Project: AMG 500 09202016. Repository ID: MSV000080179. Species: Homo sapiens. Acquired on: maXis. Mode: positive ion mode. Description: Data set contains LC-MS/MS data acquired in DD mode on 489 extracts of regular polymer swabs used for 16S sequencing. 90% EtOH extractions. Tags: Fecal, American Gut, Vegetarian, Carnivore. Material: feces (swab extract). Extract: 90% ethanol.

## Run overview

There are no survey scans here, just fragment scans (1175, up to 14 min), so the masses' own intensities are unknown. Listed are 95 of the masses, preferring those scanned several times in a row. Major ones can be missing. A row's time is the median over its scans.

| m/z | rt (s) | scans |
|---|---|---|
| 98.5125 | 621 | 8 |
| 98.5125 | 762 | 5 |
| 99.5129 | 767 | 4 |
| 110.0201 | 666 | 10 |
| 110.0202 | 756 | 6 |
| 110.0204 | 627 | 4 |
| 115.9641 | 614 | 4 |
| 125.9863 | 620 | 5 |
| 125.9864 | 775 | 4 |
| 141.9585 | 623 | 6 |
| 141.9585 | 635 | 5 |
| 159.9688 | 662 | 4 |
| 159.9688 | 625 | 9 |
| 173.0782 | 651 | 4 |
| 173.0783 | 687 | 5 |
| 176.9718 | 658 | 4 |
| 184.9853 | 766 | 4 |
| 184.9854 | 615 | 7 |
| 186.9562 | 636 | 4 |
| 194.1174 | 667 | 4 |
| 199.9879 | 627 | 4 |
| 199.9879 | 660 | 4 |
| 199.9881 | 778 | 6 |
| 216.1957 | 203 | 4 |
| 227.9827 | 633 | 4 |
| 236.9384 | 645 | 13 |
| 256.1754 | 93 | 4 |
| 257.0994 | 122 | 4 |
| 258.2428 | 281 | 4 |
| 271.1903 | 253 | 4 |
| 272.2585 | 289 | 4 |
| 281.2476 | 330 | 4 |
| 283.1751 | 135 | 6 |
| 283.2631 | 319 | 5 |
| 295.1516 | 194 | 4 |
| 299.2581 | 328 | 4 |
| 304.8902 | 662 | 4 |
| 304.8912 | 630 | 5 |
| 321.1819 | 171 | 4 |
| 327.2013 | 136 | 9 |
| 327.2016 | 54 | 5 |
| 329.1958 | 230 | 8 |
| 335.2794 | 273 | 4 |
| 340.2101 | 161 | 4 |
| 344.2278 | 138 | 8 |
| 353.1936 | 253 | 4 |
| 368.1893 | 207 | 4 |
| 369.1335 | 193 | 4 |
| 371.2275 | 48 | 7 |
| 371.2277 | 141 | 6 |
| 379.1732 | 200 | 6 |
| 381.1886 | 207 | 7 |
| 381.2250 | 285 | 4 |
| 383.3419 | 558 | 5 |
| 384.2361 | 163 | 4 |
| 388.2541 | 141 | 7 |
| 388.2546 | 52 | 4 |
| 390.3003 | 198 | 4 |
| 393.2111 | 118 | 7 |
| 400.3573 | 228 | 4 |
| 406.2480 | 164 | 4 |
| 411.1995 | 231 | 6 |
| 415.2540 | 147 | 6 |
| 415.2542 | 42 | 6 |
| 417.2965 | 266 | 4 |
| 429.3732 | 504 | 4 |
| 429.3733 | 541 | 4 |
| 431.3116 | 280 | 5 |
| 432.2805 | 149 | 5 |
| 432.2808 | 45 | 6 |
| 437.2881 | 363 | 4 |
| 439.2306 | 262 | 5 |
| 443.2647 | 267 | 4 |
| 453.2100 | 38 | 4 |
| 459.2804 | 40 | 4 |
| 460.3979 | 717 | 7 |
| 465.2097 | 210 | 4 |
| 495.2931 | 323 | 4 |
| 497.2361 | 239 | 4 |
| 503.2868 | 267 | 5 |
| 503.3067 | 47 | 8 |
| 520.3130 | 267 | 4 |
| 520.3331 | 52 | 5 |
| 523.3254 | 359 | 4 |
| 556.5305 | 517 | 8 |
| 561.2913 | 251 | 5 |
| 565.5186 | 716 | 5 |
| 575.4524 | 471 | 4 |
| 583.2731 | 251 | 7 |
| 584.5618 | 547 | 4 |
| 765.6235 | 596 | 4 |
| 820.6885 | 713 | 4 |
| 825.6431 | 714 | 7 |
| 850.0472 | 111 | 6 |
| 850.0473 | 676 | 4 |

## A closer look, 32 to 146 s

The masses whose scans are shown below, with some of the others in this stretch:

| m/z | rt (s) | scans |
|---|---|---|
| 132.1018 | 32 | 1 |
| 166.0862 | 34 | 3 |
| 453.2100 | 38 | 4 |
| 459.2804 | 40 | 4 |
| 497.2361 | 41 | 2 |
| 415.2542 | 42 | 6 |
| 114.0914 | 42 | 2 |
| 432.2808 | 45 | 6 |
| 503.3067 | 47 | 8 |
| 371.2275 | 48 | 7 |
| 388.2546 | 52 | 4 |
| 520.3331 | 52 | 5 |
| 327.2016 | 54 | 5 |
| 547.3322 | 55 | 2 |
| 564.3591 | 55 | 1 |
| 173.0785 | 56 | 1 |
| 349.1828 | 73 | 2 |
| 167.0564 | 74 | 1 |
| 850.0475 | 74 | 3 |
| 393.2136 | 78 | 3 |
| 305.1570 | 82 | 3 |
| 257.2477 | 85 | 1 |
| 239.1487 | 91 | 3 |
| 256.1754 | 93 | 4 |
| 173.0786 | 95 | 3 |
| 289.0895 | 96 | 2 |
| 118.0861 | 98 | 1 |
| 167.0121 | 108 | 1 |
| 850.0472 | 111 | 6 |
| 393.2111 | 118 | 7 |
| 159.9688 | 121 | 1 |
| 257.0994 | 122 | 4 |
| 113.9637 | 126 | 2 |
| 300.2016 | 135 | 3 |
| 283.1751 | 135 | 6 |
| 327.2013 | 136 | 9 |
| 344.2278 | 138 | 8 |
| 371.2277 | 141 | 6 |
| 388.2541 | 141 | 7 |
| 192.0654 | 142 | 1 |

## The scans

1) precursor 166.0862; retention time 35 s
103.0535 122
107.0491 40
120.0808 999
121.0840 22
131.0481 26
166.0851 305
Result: Likely Phenylalanine, NC(Cc1ccccc1)C(=O)O (C9H11NO2, [M+H]+). Class: Carboxylic acids and derivatives. A better scan would help confirm this.
Peaks: m/z 166.0851 C9H12NO2+ (precursor); m/z 120.0808 C8H10N+ phenylalanine immonium; m/z 103.0535 C8H7+ (loss of CH5NO2)
Ranked candidates for C9H11NO2 [M+H]+: Phenylalanine, NC(Cc1ccccc1)C(=O)O (0.85); none of these (0.15)

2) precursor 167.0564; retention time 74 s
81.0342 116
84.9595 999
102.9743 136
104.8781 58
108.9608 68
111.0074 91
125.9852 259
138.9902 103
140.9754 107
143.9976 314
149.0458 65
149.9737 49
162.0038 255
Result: Tentative composition C6H7N4O2+. Some main peaks are unassigned, so the spectrum may be mixed.

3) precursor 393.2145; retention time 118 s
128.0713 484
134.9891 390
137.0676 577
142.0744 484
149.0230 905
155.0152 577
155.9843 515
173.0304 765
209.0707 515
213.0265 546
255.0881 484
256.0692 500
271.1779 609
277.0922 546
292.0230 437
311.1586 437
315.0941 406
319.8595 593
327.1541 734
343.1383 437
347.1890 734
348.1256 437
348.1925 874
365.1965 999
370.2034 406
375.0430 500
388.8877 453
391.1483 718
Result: Precursor loses CH3NO to 348.1925. Fragments with one fitting formula: 149.0230 C8H5O3+. Often a marker: 149.0230 (phthalate); isomers are possible.

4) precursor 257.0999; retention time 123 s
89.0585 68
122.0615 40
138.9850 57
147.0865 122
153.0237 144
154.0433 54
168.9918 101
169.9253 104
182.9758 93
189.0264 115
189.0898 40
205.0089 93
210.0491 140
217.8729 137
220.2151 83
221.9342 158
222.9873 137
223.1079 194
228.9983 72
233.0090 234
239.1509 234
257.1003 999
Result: Tentative composition C10H18NaO6+. This ion alone may not settle the call. Some main peaks are unassigned, so the spectrum may be mixed.

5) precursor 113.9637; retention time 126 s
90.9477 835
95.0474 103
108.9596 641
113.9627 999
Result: Probably not a sample metabolite as such: iron adduct ion, FeC2H4NO+. A better scan would help confirm this.

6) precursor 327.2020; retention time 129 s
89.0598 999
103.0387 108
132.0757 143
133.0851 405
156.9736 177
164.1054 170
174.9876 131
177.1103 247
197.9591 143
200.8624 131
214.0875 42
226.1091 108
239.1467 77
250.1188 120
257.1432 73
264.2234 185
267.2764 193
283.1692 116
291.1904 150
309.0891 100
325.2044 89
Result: Likely heptaethylene glycol, OCCOCCOCCOCCOCCOCCOCCO (C14H30O8, [M+H]+).

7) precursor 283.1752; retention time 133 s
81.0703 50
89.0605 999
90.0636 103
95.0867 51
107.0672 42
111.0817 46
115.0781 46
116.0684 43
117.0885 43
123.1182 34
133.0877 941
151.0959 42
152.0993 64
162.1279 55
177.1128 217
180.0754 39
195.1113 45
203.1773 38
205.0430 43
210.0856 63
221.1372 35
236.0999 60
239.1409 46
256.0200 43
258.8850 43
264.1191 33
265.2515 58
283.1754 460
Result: [M+H]+ of C12H26O7; best candidate, uncertain: Hexaethylene glycol, OCCOCCOCCOCCOCCOCCO. A better scan would help confirm this.
Peaks: m/z 283.1754 C12H27O7+ (precursor); m/z 177.1128 C8H17O4+ (loss of C4H10O3); m/z 151.0959 C6H15O4+ (loss of C6H12O3); m/z 89.0605 C4H9O2+ (loss of C8H18O5); m/z 81.0703 C6H9+
Ranked candidates for C12H26O7 [M+H]+: Hexaethylene glycol, OCCOCCOCCOCCOCCOCCO (0.54); none of these (0.46)

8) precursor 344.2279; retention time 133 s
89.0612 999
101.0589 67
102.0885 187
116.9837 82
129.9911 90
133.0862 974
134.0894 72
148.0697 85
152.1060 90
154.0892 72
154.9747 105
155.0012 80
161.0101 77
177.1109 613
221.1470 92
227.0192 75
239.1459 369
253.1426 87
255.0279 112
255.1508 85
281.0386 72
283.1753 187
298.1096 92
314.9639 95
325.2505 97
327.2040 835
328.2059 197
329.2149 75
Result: Appears at about the same time as scan 6, and together they fit one molecule, C14H30O8, as [M+H]+ there and [M+NH4]+ here. So this ion is probably C14H34NO8+.

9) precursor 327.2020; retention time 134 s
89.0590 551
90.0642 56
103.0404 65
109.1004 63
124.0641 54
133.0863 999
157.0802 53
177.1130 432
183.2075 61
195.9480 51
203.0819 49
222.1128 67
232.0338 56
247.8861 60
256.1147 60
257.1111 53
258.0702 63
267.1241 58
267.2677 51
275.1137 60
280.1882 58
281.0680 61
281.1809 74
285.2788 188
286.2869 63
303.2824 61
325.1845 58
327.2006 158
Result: [M+H]+ of C14H30O8; best candidate, uncertain: heptaethylene glycol, OCCOCCOCCOCCOCCOCCOCCO.
Peaks: m/z 327.2006 C14H31O8+ (precursor); m/z 177.1130 C8H17O4+ (loss of C6H14O4); m/z 133.0863 C6H13O3+ (loss of C8H18O5); m/z 109.1004 C8H13+; m/z 89.0590 C4H9O2+
Ranked candidates for C14H30O8 [M+H]+: heptaethylene glycol, OCCOCCOCCOCCOCCOCCOCCO (0.58); none of these (0.42)

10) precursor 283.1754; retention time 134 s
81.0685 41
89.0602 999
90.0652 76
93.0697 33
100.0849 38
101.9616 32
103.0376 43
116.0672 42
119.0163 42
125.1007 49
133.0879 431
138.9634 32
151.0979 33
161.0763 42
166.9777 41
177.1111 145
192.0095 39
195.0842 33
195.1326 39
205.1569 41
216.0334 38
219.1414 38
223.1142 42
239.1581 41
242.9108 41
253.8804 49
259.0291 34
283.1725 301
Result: [M+H]+ of C12H26O7; best candidate, uncertain: Hexaethylene glycol, OCCOCCOCCOCCOCCOCCO. Class: Organooxygen compounds.
Peaks: m/z 283.1725 C12H27O7+ (precursor); m/z 89.0602 C4H9O2+ (loss of C8H18O5)
Ranked candidates for C12H26O7 [M+H]+: Hexaethylene glycol, OCCOCCOCCOCCOCCOCCO (0.58); none of these (0.42)

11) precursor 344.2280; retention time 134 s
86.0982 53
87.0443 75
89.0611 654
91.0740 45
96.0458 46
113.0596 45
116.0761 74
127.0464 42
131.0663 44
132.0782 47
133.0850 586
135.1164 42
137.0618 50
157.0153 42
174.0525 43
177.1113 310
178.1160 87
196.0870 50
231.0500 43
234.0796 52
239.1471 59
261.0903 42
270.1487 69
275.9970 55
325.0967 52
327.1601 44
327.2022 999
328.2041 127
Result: Elutes with scan 6, and the two masses fit one molecule, C14H30O8, as [M+H]+ there and [M+NH4]+ here. So this ion is probably C14H34NO8+.

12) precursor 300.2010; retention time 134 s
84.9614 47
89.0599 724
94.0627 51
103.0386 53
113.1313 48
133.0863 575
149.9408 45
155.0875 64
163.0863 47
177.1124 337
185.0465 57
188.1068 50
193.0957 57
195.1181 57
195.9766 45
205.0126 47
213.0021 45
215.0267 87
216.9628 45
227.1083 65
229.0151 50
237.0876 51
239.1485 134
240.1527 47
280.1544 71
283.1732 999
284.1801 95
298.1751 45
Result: Comes out with scan 7, and together they fit one molecule, C12H26O7, as [M+H]+ there and [M+NH4]+ here. The ion is then C12H30NO7+.
Peaks: m/z 239.1485 C10H23O6+ (loss of C2H7NO); m/z 133.0863 C6H13O3+; m/z 103.0386 C4H7O3+; m/z 89.0599 C4H9O2+

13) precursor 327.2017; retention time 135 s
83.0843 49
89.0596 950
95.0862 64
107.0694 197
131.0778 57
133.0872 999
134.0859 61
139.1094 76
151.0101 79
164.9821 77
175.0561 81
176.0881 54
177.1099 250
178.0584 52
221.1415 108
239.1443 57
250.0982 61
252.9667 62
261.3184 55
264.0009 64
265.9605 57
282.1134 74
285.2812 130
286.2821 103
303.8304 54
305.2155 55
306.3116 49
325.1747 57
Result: Ion formula C14H31O8+; adduct and structure open. A better scan would help confirm this.

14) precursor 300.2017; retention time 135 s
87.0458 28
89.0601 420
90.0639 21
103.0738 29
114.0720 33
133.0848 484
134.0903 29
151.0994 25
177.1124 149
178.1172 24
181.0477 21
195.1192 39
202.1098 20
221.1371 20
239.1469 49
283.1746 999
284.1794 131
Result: Comes out with scan 7, and the two masses fit one molecule, C12H26O7, as [M+H]+ there and [M+NH4]+ here. [M+NH4]+ of C12H26O7; best candidate, uncertain: Hexaethylene glycol, OCCOCCOCCOCCOCCOCCO. A better scan would help confirm this.
Peaks: m/z 283.1746 C12H27O7+ (loss of NH3); m/z 89.0601 C4H9O2+
Ranked candidates for C12H26O7 [M+NH4]+: Hexaethylene glycol, OCCOCCOCCOCCOCCOCCO (0.52); none of these (0.48)

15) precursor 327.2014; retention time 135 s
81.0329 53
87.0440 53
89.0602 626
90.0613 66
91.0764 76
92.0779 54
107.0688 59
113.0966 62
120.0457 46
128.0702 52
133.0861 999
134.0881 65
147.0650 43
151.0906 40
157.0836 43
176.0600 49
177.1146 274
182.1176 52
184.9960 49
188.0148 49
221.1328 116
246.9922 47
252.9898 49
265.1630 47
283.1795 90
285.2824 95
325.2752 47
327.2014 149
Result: Likely heptaethylene glycol, OCCOCCOCCOCCOCCOCCOCCO (C14H30O8, [M+H]+). Class: Organooxygen compounds.
Peaks: m/z 327.2014 C14H31O8+ (precursor); m/z 147.0650 C6H11O4+; m/z 133.0861 C6H13O3+ from *CCOCCOCCO; m/z 113.0966 C7H13O+; m/z 91.0764 C4H11O2+ from *CCOCCO; m/z 89.0602 C4H9O2+ from *CCOCCO; m/z 87.0440 C4H7O2+; m/z 81.0329 C5H5O+
Ranked candidates for C14H30O8 [M+H]+: heptaethylene glycol, OCCOCCOCCOCCOCCOCCOCCO (0.87); none of these (0.13)

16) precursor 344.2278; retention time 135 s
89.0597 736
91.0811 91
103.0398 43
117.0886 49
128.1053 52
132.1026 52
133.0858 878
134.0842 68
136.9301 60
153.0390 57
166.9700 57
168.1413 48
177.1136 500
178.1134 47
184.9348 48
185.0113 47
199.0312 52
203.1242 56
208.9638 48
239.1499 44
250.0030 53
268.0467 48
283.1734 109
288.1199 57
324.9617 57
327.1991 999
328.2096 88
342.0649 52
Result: Appears at about the same time as scan 6, and the two masses fit one molecule, C14H30O8, as [M+H]+ there and [M+NH4]+ here. So this ion is probably C14H34NO8+.
Peaks: m/z 239.1499 C10H23O6+ (loss of C4H11NO2); m/z 153.0390 C4H9O6+; m/z 133.0858 C6H13O3+; m/z 103.0398 C4H7O3+; m/z 89.0597 C4H9O2+

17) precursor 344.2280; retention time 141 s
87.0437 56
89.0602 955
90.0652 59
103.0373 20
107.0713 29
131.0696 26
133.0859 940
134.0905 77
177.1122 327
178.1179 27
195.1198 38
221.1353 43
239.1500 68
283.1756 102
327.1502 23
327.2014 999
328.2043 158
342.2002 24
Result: Appears at about the same time as scan 6, and the two masses fit one molecule, C14H30O8, as [M+H]+ there and [M+NH4]+ here. [M+NH4]+ of C14H30O8; best candidate, uncertain: heptaethylene glycol, OCCOCCOCCOCCOCCOCCOCCO.
Peaks: m/z 327.2014 C14H31O8+ (loss of NH3); m/z 283.1756 C12H27O7+ (loss of C2H7NO); m/z 239.1500 C10H23O6+ (loss of C4H11NO2); m/z 177.1122 C8H17O4+; m/z 133.0859 C6H13O3+; m/z 89.0602 C4H9O2+; m/z 87.0437 C4H7O2+
Ranked candidates for C14H30O8 [M+NH4]+: heptaethylene glycol, OCCOCCOCCOCCOCCOCCOCCO (0.56); none of these (0.44)

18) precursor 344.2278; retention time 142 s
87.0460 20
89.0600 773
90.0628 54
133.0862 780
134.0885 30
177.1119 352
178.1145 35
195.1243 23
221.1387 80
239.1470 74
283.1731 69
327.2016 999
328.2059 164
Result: This mass peaks at the same time as that of scan 6, and the two masses fit one molecule, C14H30O8, as [M+H]+ there and [M+NH4]+ here. [M+NH4]+ of C14H30O8; best candidate, uncertain: heptaethylene glycol, OCCOCCOCCOCCOCCOCCOCCO. Class: Organooxygen compounds.
Peaks: m/z 327.2016 C14H31O8+ (loss of NH3); m/z 177.1119 C8H17O4+; m/z 133.0862 C6H13O3+; m/z 89.0600 C4H9O2+
Ranked candidates for C14H30O8 [M+NH4]+: heptaethylene glycol, OCCOCCOCCOCCOCCOCCOCCO (0.56); none of these (0.44)

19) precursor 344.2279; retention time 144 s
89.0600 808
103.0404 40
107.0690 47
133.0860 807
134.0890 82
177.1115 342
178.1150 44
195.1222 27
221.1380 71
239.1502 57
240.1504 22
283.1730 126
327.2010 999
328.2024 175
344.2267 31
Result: This mass peaks at the same time as that of scan 6, and the two masses fit one molecule, C14H30O8, as [M+H]+ there and [M+NH4]+ here. [M+NH4]+ of C14H30O8; best candidate, uncertain: heptaethylene glycol, OCCOCCOCCOCCOCCOCCOCCO. Class: Organooxygen compounds.
Peaks: m/z 344.2267 C14H34NO8+ (precursor); m/z 327.2010 C14H31O8+ (loss of NH3); m/z 239.1502 C10H23O6+ (loss of C4H11NO2); m/z 177.1115 C8H17O4+; m/z 133.0860 C6H13O3+; m/z 89.0600 C4H9O2+
Ranked candidates for C14H30O8 [M+NH4]+: heptaethylene glycol, OCCOCCOCCOCCOCCOCCOCCO (0.55); none of these (0.45)

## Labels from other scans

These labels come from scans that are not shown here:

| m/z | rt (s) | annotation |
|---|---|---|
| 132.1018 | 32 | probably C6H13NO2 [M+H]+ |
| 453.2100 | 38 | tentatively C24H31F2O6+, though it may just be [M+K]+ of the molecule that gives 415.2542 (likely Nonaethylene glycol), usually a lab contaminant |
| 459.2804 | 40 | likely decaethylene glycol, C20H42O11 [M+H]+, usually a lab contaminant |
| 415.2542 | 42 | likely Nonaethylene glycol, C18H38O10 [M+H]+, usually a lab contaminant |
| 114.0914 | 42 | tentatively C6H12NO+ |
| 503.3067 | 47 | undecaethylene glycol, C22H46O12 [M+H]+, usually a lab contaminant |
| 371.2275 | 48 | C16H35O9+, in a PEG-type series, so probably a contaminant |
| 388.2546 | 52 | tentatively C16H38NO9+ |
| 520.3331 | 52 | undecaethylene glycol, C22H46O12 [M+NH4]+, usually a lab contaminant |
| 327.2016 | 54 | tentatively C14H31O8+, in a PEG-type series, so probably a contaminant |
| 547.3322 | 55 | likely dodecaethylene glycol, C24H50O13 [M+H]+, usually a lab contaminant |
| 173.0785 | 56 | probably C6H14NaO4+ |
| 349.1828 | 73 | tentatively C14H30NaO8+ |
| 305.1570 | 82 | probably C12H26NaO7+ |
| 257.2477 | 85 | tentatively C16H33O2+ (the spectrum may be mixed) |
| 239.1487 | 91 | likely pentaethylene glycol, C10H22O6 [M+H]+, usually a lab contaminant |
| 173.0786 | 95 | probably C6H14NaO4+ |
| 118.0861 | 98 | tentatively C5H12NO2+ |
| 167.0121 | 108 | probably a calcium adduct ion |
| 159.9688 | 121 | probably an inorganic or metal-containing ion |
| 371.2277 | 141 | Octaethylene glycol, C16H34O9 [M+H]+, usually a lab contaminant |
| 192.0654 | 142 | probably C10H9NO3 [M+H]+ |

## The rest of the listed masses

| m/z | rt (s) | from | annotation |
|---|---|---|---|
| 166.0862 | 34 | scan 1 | likely Phenylalanine, C9H11NO2 [M+H]+ |
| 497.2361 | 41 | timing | probably [M+K]+ of the molecule that gives 459.2804 (likely decaethylene glycol), usually a lab contaminant |
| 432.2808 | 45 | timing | probably [M+NH4]+ of the molecule that gives 415.2542 (likely Nonaethylene glycol), usually a lab contaminant |
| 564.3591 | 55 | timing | probably [M+NH4]+ of the molecule that gives 547.3322 (likely dodecaethylene glycol), usually a lab contaminant |
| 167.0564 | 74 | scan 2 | tentatively C6H7N4O2+ (the spectrum may be mixed) |
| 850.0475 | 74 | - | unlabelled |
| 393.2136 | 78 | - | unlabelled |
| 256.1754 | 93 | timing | probably [M+NH4]+ of the molecule that gives 239.1487 (likely pentaethylene glycol), usually a lab contaminant |
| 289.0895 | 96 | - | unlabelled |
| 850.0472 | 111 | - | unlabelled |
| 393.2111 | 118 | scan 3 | unlabelled |
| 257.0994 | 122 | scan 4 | tentatively C10H18NaO6+ (the spectrum may be mixed) |
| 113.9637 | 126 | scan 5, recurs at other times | probably an iron adduct ion (perhaps background, or a peak's tail) |
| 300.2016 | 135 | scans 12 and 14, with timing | probably [M+NH4]+ of the molecule that gives 283.1751 (tentatively Hexaethylene glycol), usually a lab contaminant |
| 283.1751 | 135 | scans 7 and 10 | tentatively Hexaethylene glycol, C12H26O7 [M+H]+, usually a lab contaminant |
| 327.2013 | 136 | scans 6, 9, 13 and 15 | likely heptaethylene glycol, C14H30O8 [M+H]+, usually a lab contaminant |
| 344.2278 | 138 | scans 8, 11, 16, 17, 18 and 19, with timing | probably [M+NH4]+ of the molecule that gives 327.2013 (likely heptaethylene glycol), usually a lab contaminant |
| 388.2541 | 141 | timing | probably [M+NH4]+ of the molecule that gives 371.2277 (Octaethylene glycol), usually a lab contaminant |

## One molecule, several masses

- At 40 s, 2 masses probably come from one molecule, likely decaethylene glycol (C20H42O11), usually a lab contaminant: 459.2804 [M+H]+ and 497.2361 [M+K]+.
- At 42 s, 2 masses probably come from one molecule, likely Nonaethylene glycol (C18H38O10), usually a lab contaminant: 415.2542 [M+H]+ and 432.2808 [M+NH4]+.
- At 55 s, 2 masses probably come from one molecule, likely dodecaethylene glycol (C24H50O13), usually a lab contaminant: 547.3322 [M+H]+ and 564.3591 [M+NH4]+.
- At 91 s, 2 masses probably come from one molecule, likely pentaethylene glycol (C10H22O6), usually a lab contaminant: 239.1487 [M+H]+ and 256.1754 [M+NH4]+.
- At 135 s, 2 masses probably come from one molecule, tentatively Hexaethylene glycol (C12H26O7), usually a lab contaminant: 283.1751 [M+H]+ and 300.2016 [M+NH4]+.
- At 136 s, 2 masses probably come from one molecule, likely heptaethylene glycol (C14H30O8), usually a lab contaminant: 327.2013 [M+H]+ and 344.2278 [M+NH4]+.
- At 141 s, 2 masses probably come from one molecule, Octaethylene glycol (C16H34O9), usually a lab contaminant: 371.2277 [M+H]+ and 388.2541 [M+NH4]+.